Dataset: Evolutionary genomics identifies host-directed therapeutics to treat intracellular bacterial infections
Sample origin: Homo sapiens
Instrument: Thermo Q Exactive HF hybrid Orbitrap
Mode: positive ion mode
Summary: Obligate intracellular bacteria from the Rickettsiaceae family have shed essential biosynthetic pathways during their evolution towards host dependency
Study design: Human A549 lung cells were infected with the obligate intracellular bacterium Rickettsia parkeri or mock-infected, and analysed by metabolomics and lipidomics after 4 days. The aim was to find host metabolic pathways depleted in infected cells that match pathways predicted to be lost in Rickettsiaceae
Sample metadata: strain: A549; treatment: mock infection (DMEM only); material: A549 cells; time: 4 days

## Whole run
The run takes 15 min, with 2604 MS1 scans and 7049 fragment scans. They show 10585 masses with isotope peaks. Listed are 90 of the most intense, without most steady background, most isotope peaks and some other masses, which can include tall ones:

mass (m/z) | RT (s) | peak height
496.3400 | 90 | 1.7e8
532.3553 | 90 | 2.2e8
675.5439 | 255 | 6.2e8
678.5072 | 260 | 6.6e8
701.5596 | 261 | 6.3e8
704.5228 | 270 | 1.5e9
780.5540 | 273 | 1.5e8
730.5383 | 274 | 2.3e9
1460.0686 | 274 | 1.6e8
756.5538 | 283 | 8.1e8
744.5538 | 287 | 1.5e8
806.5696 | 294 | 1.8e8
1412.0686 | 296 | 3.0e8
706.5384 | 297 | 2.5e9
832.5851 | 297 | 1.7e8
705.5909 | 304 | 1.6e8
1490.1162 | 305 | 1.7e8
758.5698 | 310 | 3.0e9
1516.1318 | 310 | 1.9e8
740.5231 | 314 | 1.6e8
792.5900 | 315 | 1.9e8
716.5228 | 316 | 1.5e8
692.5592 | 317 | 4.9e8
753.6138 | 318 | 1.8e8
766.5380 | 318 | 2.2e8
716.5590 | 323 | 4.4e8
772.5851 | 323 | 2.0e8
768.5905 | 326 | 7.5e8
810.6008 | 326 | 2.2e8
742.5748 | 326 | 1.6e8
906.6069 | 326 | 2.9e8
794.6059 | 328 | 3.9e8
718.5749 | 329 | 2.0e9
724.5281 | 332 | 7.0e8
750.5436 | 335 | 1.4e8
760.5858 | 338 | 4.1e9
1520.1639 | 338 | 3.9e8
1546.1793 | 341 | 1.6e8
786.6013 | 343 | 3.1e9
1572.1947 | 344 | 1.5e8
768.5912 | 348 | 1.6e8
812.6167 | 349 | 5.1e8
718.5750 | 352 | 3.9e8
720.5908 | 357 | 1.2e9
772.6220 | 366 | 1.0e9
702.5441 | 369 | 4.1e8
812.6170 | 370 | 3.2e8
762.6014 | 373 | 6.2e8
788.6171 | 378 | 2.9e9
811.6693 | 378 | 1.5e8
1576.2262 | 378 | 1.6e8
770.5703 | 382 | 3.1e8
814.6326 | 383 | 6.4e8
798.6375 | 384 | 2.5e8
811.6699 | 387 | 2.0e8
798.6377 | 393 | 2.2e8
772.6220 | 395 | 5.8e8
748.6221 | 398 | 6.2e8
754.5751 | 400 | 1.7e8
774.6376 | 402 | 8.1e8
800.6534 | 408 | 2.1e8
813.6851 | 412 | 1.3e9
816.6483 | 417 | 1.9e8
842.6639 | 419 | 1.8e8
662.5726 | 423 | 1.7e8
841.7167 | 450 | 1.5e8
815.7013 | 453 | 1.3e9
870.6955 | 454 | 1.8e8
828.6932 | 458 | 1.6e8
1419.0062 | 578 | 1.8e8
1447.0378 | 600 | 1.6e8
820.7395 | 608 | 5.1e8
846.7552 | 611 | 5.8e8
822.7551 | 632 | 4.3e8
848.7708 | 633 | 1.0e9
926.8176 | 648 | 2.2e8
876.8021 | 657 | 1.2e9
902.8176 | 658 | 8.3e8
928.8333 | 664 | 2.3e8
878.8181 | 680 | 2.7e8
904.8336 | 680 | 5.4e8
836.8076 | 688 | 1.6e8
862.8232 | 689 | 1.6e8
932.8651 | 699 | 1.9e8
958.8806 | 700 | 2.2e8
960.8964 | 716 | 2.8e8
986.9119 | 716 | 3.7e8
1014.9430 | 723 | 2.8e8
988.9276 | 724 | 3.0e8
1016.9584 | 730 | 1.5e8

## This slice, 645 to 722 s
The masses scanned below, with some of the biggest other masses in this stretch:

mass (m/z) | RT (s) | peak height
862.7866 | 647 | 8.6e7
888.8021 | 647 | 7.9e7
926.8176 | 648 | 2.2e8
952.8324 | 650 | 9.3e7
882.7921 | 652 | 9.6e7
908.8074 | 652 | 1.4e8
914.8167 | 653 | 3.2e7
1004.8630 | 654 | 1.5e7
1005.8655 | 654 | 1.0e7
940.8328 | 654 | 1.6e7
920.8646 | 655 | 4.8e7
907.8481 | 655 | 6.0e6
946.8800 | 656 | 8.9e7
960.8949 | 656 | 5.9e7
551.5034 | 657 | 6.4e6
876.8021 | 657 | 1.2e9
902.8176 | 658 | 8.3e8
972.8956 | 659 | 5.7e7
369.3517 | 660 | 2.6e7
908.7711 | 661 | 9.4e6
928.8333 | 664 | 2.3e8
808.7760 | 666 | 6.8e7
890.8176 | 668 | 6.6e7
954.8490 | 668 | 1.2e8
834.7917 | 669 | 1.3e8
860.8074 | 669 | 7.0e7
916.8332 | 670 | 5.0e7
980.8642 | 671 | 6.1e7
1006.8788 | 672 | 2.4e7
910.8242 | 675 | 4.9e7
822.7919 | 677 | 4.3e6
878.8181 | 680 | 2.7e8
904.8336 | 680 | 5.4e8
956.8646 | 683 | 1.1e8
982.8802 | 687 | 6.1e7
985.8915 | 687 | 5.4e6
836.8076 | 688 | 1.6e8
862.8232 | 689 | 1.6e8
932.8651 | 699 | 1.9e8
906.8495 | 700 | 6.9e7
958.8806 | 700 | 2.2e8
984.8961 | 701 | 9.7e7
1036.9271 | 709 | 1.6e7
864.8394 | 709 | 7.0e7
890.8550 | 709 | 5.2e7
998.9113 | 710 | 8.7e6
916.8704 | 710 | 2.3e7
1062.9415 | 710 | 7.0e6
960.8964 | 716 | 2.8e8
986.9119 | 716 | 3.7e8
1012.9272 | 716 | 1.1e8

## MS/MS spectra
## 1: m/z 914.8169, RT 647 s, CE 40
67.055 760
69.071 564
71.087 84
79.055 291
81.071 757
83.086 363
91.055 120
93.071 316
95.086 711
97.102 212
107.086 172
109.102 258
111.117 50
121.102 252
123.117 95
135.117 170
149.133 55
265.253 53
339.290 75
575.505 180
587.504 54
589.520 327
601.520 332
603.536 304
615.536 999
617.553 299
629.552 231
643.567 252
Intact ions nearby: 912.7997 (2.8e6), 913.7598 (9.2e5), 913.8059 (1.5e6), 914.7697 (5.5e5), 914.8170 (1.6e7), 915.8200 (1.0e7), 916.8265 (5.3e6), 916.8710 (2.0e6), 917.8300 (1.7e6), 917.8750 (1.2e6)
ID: Lipid: TG 55:4 (C58H104O6, [M+NH4]+). Only the total of carbons and double bonds is known.
Peak formulas, by exact mass: 67.055 = C5H7+; 69.071 = C5H9+; 71.087 = C5H11+; 79.055 = C6H7+; 81.071 = C6H9+; 83.086 = C6H11+; 91.055 = C7H7+; 93.071 = C7H9+; 95.086 = C7H11+; 97.102 = C7H13+; 107.086 = C8H11+; 109.102 = C8H13+; 111.117 = C8H15+; 121.102 = C9H13+; 123.117 = C9H15+; 135.117 = C10H15+; 149.133 = C11H17+; 575.505 = C37H67O4+; 617.553 = C40H73O4+; 629.552 = C41H73O4+

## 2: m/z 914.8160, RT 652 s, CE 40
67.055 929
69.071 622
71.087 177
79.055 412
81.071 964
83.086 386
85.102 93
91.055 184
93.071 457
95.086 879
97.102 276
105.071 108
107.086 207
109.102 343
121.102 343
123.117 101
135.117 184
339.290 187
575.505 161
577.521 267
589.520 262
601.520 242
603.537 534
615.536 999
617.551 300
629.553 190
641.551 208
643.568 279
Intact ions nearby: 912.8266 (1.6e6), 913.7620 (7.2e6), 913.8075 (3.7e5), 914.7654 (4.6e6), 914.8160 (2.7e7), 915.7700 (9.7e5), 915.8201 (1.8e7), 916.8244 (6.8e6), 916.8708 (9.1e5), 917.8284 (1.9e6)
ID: Level 3: TG 55:4 | C58H104O6 | [M+NH4]+.
Peak formulas, by exact mass: 67.055 = C5H7+; 69.071 = C5H9+; 71.087 = C5H11+; 79.055 = C6H7+; 81.071 = C6H9+; 83.086 = C6H11+; 85.102 = C6H13+; 91.055 = C7H7+; 93.071 = C7H9+; 95.086 = C7H11+; 97.102 = C7H13+; 105.071 = C8H9+; 107.086 = C8H11+; 109.102 = C8H13+; 121.102 = C9H13+; 123.117 = C9H15+; 135.117 = C10H15+; 603.537 = C39H71O4+; 629.553 = C41H73O4+

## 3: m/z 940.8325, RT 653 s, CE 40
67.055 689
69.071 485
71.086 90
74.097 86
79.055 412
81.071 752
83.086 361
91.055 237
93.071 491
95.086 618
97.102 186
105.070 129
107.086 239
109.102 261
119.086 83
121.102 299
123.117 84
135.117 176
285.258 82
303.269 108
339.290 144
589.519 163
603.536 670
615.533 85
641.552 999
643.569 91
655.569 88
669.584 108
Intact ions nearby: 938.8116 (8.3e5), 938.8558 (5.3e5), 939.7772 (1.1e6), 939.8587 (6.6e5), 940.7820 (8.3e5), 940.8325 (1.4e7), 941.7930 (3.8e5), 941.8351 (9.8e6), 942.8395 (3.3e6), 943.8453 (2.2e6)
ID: Level 3: TG 57:5 | C60H106O6 | [M+NH4]+.
Peak formulas, by exact mass: 67.055 = C5H7+; 69.071 = C5H9+; 71.086 = C5H11+; 74.097 = C4H12N+; 79.055 = C6H7+; 81.071 = C6H9+; 83.086 = C6H11+; 91.055 = C7H7+; 93.071 = C7H9+; 95.086 = C7H11+; 97.102 = C7H13+; 105.070 = C8H9+; 107.086 = C8H11+; 109.102 = C8H13+; 119.086 = C9H11+; 121.102 = C9H13+; 123.117 = C9H15+; 135.117 = C10H15+; 303.269 = C21H35O+; 643.569 = C42H75O4+; 655.569 = C43H75O4+; 669.584 = C44H77O4+

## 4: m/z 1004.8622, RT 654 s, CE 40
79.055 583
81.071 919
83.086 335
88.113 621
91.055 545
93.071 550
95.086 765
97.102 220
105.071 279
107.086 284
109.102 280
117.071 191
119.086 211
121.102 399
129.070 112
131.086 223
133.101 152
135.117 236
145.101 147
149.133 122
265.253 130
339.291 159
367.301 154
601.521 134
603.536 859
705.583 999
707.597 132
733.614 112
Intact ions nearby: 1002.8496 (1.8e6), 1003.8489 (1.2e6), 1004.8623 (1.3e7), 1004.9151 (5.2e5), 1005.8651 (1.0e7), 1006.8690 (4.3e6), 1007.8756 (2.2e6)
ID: Ion formula C63H115NNaO6+; adduct and structure open. Another ion of the same compound would help confirm this.
Peak formulas, by exact mass: 79.055 = C6H7+; 81.071 = C6H9+; 83.086 = C6H11+; 88.113 = C5H14N+; 91.055 = C7H7+; 93.071 = C7H9+; 95.086 = C7H11+; 97.102 = C7H13+; 105.071 = C8H9+; 107.086 = C8H11+; 109.102 = C8H13+; 117.071 = C9H9+; 119.086 = C9H11+; 121.102 = C9H13+; 129.070 = C10H9+; 131.086 = C10H11+; 133.101 = C10H13+; 135.117 = C10H15+; 145.101 = C11H13+; 149.133 = C11H17+; 265.253 = C16H34NaO+; 339.291 = C21H39O3+; 367.301 = C24H40NaO+; 603.536 = C37H72NaO4+; 705.583 = C45H78NaO4+; 733.614 = C47H82NaO4+

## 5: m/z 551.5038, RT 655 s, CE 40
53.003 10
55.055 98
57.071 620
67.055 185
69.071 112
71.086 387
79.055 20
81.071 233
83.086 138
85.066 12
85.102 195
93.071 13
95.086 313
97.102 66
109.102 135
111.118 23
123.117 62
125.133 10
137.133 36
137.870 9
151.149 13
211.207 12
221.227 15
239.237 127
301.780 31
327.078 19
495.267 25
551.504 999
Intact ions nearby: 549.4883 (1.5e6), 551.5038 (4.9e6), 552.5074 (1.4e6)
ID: Ion formula C35H67O4+; adduct and structure open.
Peak formulas, by exact mass: 55.055 = C4H7+; 57.071 = C4H9+; 67.055 = C5H7+; 69.071 = C5H9+; 71.086 = C5H11+; 81.071 = C6H9+; 83.086 = C6H11+; 85.102 = C6H13+; 95.086 = C7H11+; 97.102 = C7H13+; 109.102 = C8H13+; 123.117 = C9H15+; 137.133 = C10H17+; 551.504 = C35H67O4+ precursor

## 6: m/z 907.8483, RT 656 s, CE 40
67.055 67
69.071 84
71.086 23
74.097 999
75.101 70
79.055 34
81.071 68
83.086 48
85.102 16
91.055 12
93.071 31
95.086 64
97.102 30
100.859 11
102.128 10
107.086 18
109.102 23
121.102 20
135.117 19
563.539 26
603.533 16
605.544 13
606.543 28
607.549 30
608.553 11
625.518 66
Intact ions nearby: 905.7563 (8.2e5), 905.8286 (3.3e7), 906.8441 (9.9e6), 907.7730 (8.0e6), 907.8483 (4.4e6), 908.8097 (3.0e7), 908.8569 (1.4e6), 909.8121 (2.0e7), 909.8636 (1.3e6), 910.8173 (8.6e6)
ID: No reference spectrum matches. Formula: undetermined. By mass alone: 95.086 C7H11+, 81.071 C6H9+, 74.097 C4H12N+, 69.071 C5H9+, 67.055 C5H7+. The spectrum may be mixed.

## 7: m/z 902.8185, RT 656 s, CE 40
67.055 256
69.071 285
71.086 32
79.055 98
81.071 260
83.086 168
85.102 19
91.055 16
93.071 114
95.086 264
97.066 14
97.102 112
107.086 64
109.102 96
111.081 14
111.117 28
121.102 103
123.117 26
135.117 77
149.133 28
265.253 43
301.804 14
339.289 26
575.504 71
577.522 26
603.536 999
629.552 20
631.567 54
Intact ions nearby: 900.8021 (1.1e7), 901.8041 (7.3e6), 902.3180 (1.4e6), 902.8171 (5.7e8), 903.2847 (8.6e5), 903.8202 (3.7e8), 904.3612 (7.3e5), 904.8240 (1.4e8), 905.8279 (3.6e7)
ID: [M+NH4]+ of TG 54:3, C57H104O6 (rule-based lipid annotation).
Peak formulas, by exact mass: 67.055 = C5H7+; 69.071 = C5H9+; 79.055 = C6H7+; 81.071 = C6H9+; 83.086 = C6H11+; 93.071 = C7H9+; 95.086 = C7H11+; 97.102 = C7H13+; 107.086 = C8H11+; 109.102 = C8H13+; 121.102 = C9H13+; 135.117 = C10H15+

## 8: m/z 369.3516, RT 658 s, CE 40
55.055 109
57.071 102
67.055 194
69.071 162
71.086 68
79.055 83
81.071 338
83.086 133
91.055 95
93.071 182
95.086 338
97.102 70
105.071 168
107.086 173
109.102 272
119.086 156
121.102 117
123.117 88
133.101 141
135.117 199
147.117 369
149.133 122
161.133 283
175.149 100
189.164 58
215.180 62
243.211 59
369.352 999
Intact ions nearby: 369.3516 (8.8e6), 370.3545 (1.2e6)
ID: Ion formula C27H45+; adduct and structure open. Class: Steroids and steroid derivatives.
Structure candidates, most likely first: Cholestan-3-One, CC(C)CCCC(C)C1CCC2C3CCC4CC(=O)CCC4(C)C3CCC12C as [M+H-H2O]+: 18%; 5-beta-cholestan-3-beta,6-beta-diol, CC(C)CCCC(C)C1CCC2C3CC(O)C4CC(O)CCC4(C)C3CCC12C as [M+H-2H2O]+: 7%; 5beta-cholestane-3alpha,7alpha-diol, CC(C)CCCC(C)C1CCC2C3C(O)CC4CC(O)CCC4(C)C3CCC12C as [M+H-2H2O]+: 6%; 5alpha-Hydroxycholesterol, CC(C)CCCC(C)C1CCC2C3CCC4(O)CC(O)CCC4(C)C3CCC12C as [M+H-2H2O]+: 6%; CC(C)CCCC(C)C1CCC2C3CCC4CC(O)CC(O)C4(C)C3CCC12C as [M+H-2H2O]+: 5%; other: 58%
Peak formulas, by exact mass: 55.055 = C4H7+; 57.071 = C4H9+; 67.055 = C5H7+; 69.071 = C5H9+; 71.086 = C5H11+; 79.055 = C6H7+; 81.071 = C6H9+; 83.086 = C6H11+; 91.055 = C7H7+; 93.071 = C7H9+; 95.086 = C7H11+; 97.102 = C7H13+; 105.071 = C8H9+; 107.086 = C8H11+; 109.102 = C8H13+; 119.086 = C9H11+; 121.102 = C9H13+; 123.117 = C9H15+; 133.101 = C10H13+; 135.117 = C10H15+; 147.117 = C11H15+; 149.133 = C11H17+; 161.133 = C12H17+; 175.149 = C13H19+; 189.164 = C14H21+; 215.180 = C16H23+; 369.352 = C27H45+ precursor

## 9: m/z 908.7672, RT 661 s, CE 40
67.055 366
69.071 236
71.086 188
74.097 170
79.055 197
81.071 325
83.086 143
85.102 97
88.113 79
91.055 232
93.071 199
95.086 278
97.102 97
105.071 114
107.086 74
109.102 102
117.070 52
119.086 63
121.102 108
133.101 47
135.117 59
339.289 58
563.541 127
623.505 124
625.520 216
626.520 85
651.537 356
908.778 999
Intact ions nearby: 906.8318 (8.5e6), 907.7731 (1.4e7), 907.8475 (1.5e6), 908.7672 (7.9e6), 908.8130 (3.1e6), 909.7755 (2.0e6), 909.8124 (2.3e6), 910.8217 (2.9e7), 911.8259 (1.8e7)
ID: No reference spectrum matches. Formula: undetermined. By mass alone: 121.102 C9H13+, 119.086 C9H11+, 117.070 C9H9+, 109.102 C8H13+, 107.086 C8H11+, 105.071 C8H9+, 97.102 C7H13+, 95.086 C7H11+, 93.071 C7H9+, 91.055 C7H7+, 88.113 C5H14N+, 85.102 C6H13+, 83.086 C6H11+, 81.071 C6H9+, 79.055 C6H7+, 74.097 C4H12N+, 71.086 C5H11+, 69.071 C5H9+, 67.055 C5H7+. Commonly read as 91.055 (benzyl or tropylium), though other structures fit.

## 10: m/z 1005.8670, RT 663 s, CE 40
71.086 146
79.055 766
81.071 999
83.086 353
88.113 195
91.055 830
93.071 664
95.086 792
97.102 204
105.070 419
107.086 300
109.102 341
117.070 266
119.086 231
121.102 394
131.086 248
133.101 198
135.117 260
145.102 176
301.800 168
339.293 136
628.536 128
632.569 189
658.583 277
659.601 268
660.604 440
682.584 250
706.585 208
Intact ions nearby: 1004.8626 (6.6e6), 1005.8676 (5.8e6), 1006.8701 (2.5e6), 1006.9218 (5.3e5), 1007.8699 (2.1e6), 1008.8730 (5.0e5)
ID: Tentative composition C65H114NO6+. What was isolated is the M+1 isotope of that ion.

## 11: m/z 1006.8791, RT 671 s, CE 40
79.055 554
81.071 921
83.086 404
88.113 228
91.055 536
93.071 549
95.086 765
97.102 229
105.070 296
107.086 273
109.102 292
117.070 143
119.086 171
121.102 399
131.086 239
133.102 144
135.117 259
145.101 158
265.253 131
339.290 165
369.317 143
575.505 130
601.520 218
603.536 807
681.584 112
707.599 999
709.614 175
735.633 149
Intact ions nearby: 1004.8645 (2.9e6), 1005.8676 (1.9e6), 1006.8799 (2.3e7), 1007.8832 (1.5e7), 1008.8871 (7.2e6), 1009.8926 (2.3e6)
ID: Ion formula C65H116NO6+; adduct and structure open.
Peak formulas, by exact mass: 79.055 = C6H7+; 81.071 = C6H9+; 83.086 = C6H11+; 91.055 = C7H7+; 93.071 = C7H9+; 95.086 = C7H11+; 97.102 = C7H13+; 105.070 = C8H9+; 107.086 = C8H11+; 109.102 = C8H13+; 117.070 = C9H9+; 119.086 = C9H11+; 121.102 = C9H13+; 131.086 = C10H11+; 133.102 = C10H13+; 135.117 = C10H15+; 145.101 = C11H13+; 369.317 = C26H41O+; 681.584 = C45H77O4+; 735.633 = C49H83O4+

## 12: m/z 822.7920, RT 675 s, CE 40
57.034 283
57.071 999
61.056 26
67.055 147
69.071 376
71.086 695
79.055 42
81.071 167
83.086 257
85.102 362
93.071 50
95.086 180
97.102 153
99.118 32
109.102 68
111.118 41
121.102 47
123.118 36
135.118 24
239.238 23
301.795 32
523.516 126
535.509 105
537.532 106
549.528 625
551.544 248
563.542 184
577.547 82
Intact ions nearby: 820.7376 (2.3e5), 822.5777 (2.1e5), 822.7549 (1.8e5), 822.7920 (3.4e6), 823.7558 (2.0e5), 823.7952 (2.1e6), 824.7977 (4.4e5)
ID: Tentative composition C52H104NO5+.
Peak formulas, by exact mass: 57.034 = C3H5O+; 57.071 = C4H9+; 67.055 = C5H7+; 69.071 = C5H9+; 71.086 = C5H11+; 79.055 = C6H7+; 81.071 = C6H9+; 83.086 = C6H11+; 85.102 = C6H13+; 93.071 = C7H9+; 95.086 = C7H11+; 97.102 = C7H13+; 109.102 = C8H13+; 111.118 = C8H15+; 121.102 = C9H13+; 549.528 = C36H69O3+; 551.544 = C36H71O3+; 563.542 = C37H71O3+

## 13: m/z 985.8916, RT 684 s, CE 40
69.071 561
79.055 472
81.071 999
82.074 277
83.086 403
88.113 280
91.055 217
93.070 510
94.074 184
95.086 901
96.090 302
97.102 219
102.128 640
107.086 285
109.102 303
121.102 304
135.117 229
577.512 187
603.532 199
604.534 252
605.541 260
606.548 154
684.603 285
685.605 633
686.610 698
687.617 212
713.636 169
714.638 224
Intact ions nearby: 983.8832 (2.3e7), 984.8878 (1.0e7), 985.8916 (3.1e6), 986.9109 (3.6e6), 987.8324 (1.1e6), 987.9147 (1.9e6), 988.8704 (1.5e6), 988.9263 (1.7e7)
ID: Tentative composition C62H117N2O6+. Another ion of the same compound would help confirm this.
Peak formulas, by exact mass: 69.071 = C5H9+; 79.055 = C6H7+; 81.071 = C6H9+; 83.086 = C6H11+; 88.113 = C5H14N+; 91.055 = C7H7+; 93.070 = C7H9+; 95.086 = C7H11+; 97.102 = C7H13+; 102.128 = C6H16N+; 107.086 = C8H11+; 109.102 = C8H13+; 121.102 = C9H13+; 135.117 = C10H15+; 577.512 = C36H67NO4+•; 604.534 = C38H70NO4+; 605.541 = C38H71NO4+•; 606.548 = C38H72NO4+; 685.605 = C44H79NO4+•; 686.610 = C44H80NO4+; 713.636 = C46H83NO4+•

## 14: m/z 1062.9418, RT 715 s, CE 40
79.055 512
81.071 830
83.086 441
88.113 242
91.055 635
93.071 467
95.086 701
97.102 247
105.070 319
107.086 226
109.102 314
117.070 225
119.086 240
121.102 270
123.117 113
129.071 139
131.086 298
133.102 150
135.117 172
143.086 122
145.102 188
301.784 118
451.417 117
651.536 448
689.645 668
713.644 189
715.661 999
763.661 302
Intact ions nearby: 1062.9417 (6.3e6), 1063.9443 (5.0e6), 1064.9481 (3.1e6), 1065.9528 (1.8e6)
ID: Ion formula C69H124NO6+; adduct and structure open.
Peak formulas, by exact mass: 79.055 = C6H7+; 81.071 = C6H9+; 83.086 = C6H11+; 91.055 = C7H7+; 93.071 = C7H9+; 95.086 = C7H11+; 97.102 = C7H13+; 105.070 = C8H9+; 107.086 = C8H11+; 109.102 = C8H13+; 117.070 = C9H9+; 119.086 = C9H11+; 121.102 = C9H13+; 123.117 = C9H15+; 129.071 = C10H9+; 131.086 = C10H11+; 133.102 = C10H13+; 135.117 = C10H15+; 143.086 = C11H11+; 145.102 = C11H13+; 451.417 = C29H55O3+

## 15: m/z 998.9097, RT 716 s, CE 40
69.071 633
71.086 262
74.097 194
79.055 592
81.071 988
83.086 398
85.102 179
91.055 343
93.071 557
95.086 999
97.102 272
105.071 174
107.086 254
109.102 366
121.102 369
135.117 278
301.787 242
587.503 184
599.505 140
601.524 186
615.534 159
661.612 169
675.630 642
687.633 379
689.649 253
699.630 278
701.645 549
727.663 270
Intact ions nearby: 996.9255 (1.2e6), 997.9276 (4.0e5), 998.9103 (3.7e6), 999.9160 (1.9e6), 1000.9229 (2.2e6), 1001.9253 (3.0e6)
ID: Tentative composition C64H120NO6+.
Peak formulas, by exact mass: 69.071 = C5H9+; 71.086 = C5H11+; 79.055 = C6H7+; 81.071 = C6H9+; 83.086 = C6H11+; 85.102 = C6H13+; 91.055 = C7H7+; 93.071 = C7H9+; 95.086 = C7H11+; 97.102 = C7H13+; 105.071 = C8H9+; 107.086 = C8H11+; 109.102 = C8H13+; 121.102 = C9H13+; 135.117 = C10H15+; 601.524 = C39H69O4+; 687.633 = C45H83O4+; 689.649 = C45H85O4+; 727.663 = C48H87O4+

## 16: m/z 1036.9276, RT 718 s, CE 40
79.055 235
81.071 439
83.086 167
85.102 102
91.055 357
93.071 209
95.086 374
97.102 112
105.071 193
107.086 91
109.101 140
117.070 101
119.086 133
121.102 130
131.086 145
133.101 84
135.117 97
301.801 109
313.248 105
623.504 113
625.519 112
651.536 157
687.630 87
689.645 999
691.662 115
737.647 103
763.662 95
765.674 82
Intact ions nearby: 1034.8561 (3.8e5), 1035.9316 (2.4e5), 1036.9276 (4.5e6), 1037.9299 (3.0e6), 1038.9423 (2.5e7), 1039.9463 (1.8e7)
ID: Ion formula C67H122NO6+; adduct and structure open.
Peak formulas, by exact mass: 79.055 = C6H7+; 81.071 = C6H9+; 83.086 = C6H11+; 85.102 = C6H13+; 91.055 = C7H7+; 93.071 = C7H9+; 95.086 = C7H11+; 97.102 = C7H13+; 105.071 = C8H9+; 107.086 = C8H11+; 109.101 = C8H13+; 117.070 = C9H9+; 119.086 = C9H11+; 121.102 = C9H13+; 131.086 = C10H11+; 133.101 = C10H13+; 135.117 = C10H15+; 737.647 = C49H85O4+

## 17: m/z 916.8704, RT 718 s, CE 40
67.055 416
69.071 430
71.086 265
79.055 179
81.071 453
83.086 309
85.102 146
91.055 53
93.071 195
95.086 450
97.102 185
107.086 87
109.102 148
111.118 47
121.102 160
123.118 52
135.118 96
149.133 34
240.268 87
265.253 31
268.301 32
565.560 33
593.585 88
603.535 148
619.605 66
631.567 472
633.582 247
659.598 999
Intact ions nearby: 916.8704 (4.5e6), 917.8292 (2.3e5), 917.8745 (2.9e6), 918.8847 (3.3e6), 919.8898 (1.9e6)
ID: Ion formula C59H114NO5+; adduct and structure open. This scan alone may not settle the call.
Peak formulas, by exact mass: 67.055 = C5H7+; 69.071 = C5H9+; 71.086 = C5H11+; 79.055 = C6H7+; 81.071 = C6H9+; 83.086 = C6H11+; 85.102 = C6H13+; 91.055 = C7H7+; 93.071 = C7H9+; 95.086 = C7H11+; 97.102 = C7H13+; 107.086 = C8H11+; 109.102 = C8H13+; 111.118 = C8H15+; 121.102 = C9H13+; 123.118 = C9H15+; 135.118 = C10H15+; 619.605 = C41H79O3+

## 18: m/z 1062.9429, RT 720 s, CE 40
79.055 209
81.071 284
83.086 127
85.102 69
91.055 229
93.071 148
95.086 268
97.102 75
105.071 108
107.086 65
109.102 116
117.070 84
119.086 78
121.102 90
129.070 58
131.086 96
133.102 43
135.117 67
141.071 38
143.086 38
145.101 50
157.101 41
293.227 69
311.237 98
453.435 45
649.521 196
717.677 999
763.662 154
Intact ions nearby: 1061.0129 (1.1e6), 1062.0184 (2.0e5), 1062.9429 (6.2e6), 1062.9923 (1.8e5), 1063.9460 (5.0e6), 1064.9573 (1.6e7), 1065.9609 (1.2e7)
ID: Ion formula C69H124NO6+; adduct and structure open.
Peak formulas, by exact mass: 79.055 = C6H7+; 81.071 = C6H9+; 83.086 = C6H11+; 85.102 = C6H13+; 91.055 = C7H7+; 93.071 = C7H9+; 95.086 = C7H11+; 97.102 = C7H13+; 105.071 = C8H9+; 107.086 = C8H11+; 109.102 = C8H13+; 117.070 = C9H9+; 119.086 = C9H11+; 121.102 = C9H13+; 129.070 = C10H9+; 131.086 = C10H11+; 133.102 = C10H13+; 135.117 = C10H15+; 145.101 = C11H13+; 157.101 = C12H13+

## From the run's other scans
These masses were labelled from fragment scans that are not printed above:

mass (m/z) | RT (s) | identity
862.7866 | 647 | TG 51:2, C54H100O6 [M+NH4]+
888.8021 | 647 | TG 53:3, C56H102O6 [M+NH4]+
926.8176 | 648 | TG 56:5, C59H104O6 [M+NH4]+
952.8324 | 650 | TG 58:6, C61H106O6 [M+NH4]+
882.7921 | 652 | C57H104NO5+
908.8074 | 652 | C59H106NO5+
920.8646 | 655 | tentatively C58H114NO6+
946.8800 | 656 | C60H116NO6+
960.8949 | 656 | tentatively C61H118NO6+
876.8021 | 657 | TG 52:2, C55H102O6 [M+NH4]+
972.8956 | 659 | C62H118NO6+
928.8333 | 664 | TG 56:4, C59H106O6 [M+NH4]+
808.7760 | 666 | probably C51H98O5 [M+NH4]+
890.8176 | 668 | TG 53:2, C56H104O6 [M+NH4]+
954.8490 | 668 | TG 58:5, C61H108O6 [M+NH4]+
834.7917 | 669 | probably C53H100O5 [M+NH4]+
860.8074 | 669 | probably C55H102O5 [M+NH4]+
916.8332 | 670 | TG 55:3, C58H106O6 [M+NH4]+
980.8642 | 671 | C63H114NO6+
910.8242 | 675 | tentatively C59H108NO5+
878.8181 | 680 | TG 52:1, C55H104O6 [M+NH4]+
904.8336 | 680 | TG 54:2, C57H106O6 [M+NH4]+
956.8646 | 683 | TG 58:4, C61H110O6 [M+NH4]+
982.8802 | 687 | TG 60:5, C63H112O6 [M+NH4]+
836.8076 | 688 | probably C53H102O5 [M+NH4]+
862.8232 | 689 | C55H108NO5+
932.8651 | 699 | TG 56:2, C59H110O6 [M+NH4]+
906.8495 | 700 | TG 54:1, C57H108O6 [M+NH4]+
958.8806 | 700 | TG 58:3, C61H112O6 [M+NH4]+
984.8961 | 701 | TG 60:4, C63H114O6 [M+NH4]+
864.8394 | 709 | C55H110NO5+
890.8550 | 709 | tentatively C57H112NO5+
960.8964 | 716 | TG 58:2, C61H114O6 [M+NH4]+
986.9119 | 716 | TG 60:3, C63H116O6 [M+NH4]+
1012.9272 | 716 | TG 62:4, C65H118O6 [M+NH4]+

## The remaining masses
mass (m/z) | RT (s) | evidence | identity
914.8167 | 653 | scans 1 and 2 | TG 55:4, C58H104O6 [M+NH4]+
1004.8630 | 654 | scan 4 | probably C63H115NNaO6+
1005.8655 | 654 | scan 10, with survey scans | probably an isotope peak of 1004.8630
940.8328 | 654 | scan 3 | TG 57:5, C60H106O6 [M+NH4]+
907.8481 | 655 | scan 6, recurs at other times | unknown (perhaps background, or a peak's tail)
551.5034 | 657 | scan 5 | C35H67O4+
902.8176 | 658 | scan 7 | TG 54:3, C57H104O6 [M+NH4]+
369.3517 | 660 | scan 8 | C27H45+
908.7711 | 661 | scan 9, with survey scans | probably an isotope peak of 907.7732
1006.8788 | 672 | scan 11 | C65H116NO6+
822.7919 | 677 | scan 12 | tentatively C52H104NO5+
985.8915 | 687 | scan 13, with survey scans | probably an isotope peak of 982.8802, and not the ion that its scan alone suggests
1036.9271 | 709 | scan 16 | C67H122NO6+
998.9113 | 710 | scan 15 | tentatively C64H120NO6+
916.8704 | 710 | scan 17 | probably C59H114NO5+
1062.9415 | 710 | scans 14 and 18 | C69H124NO6+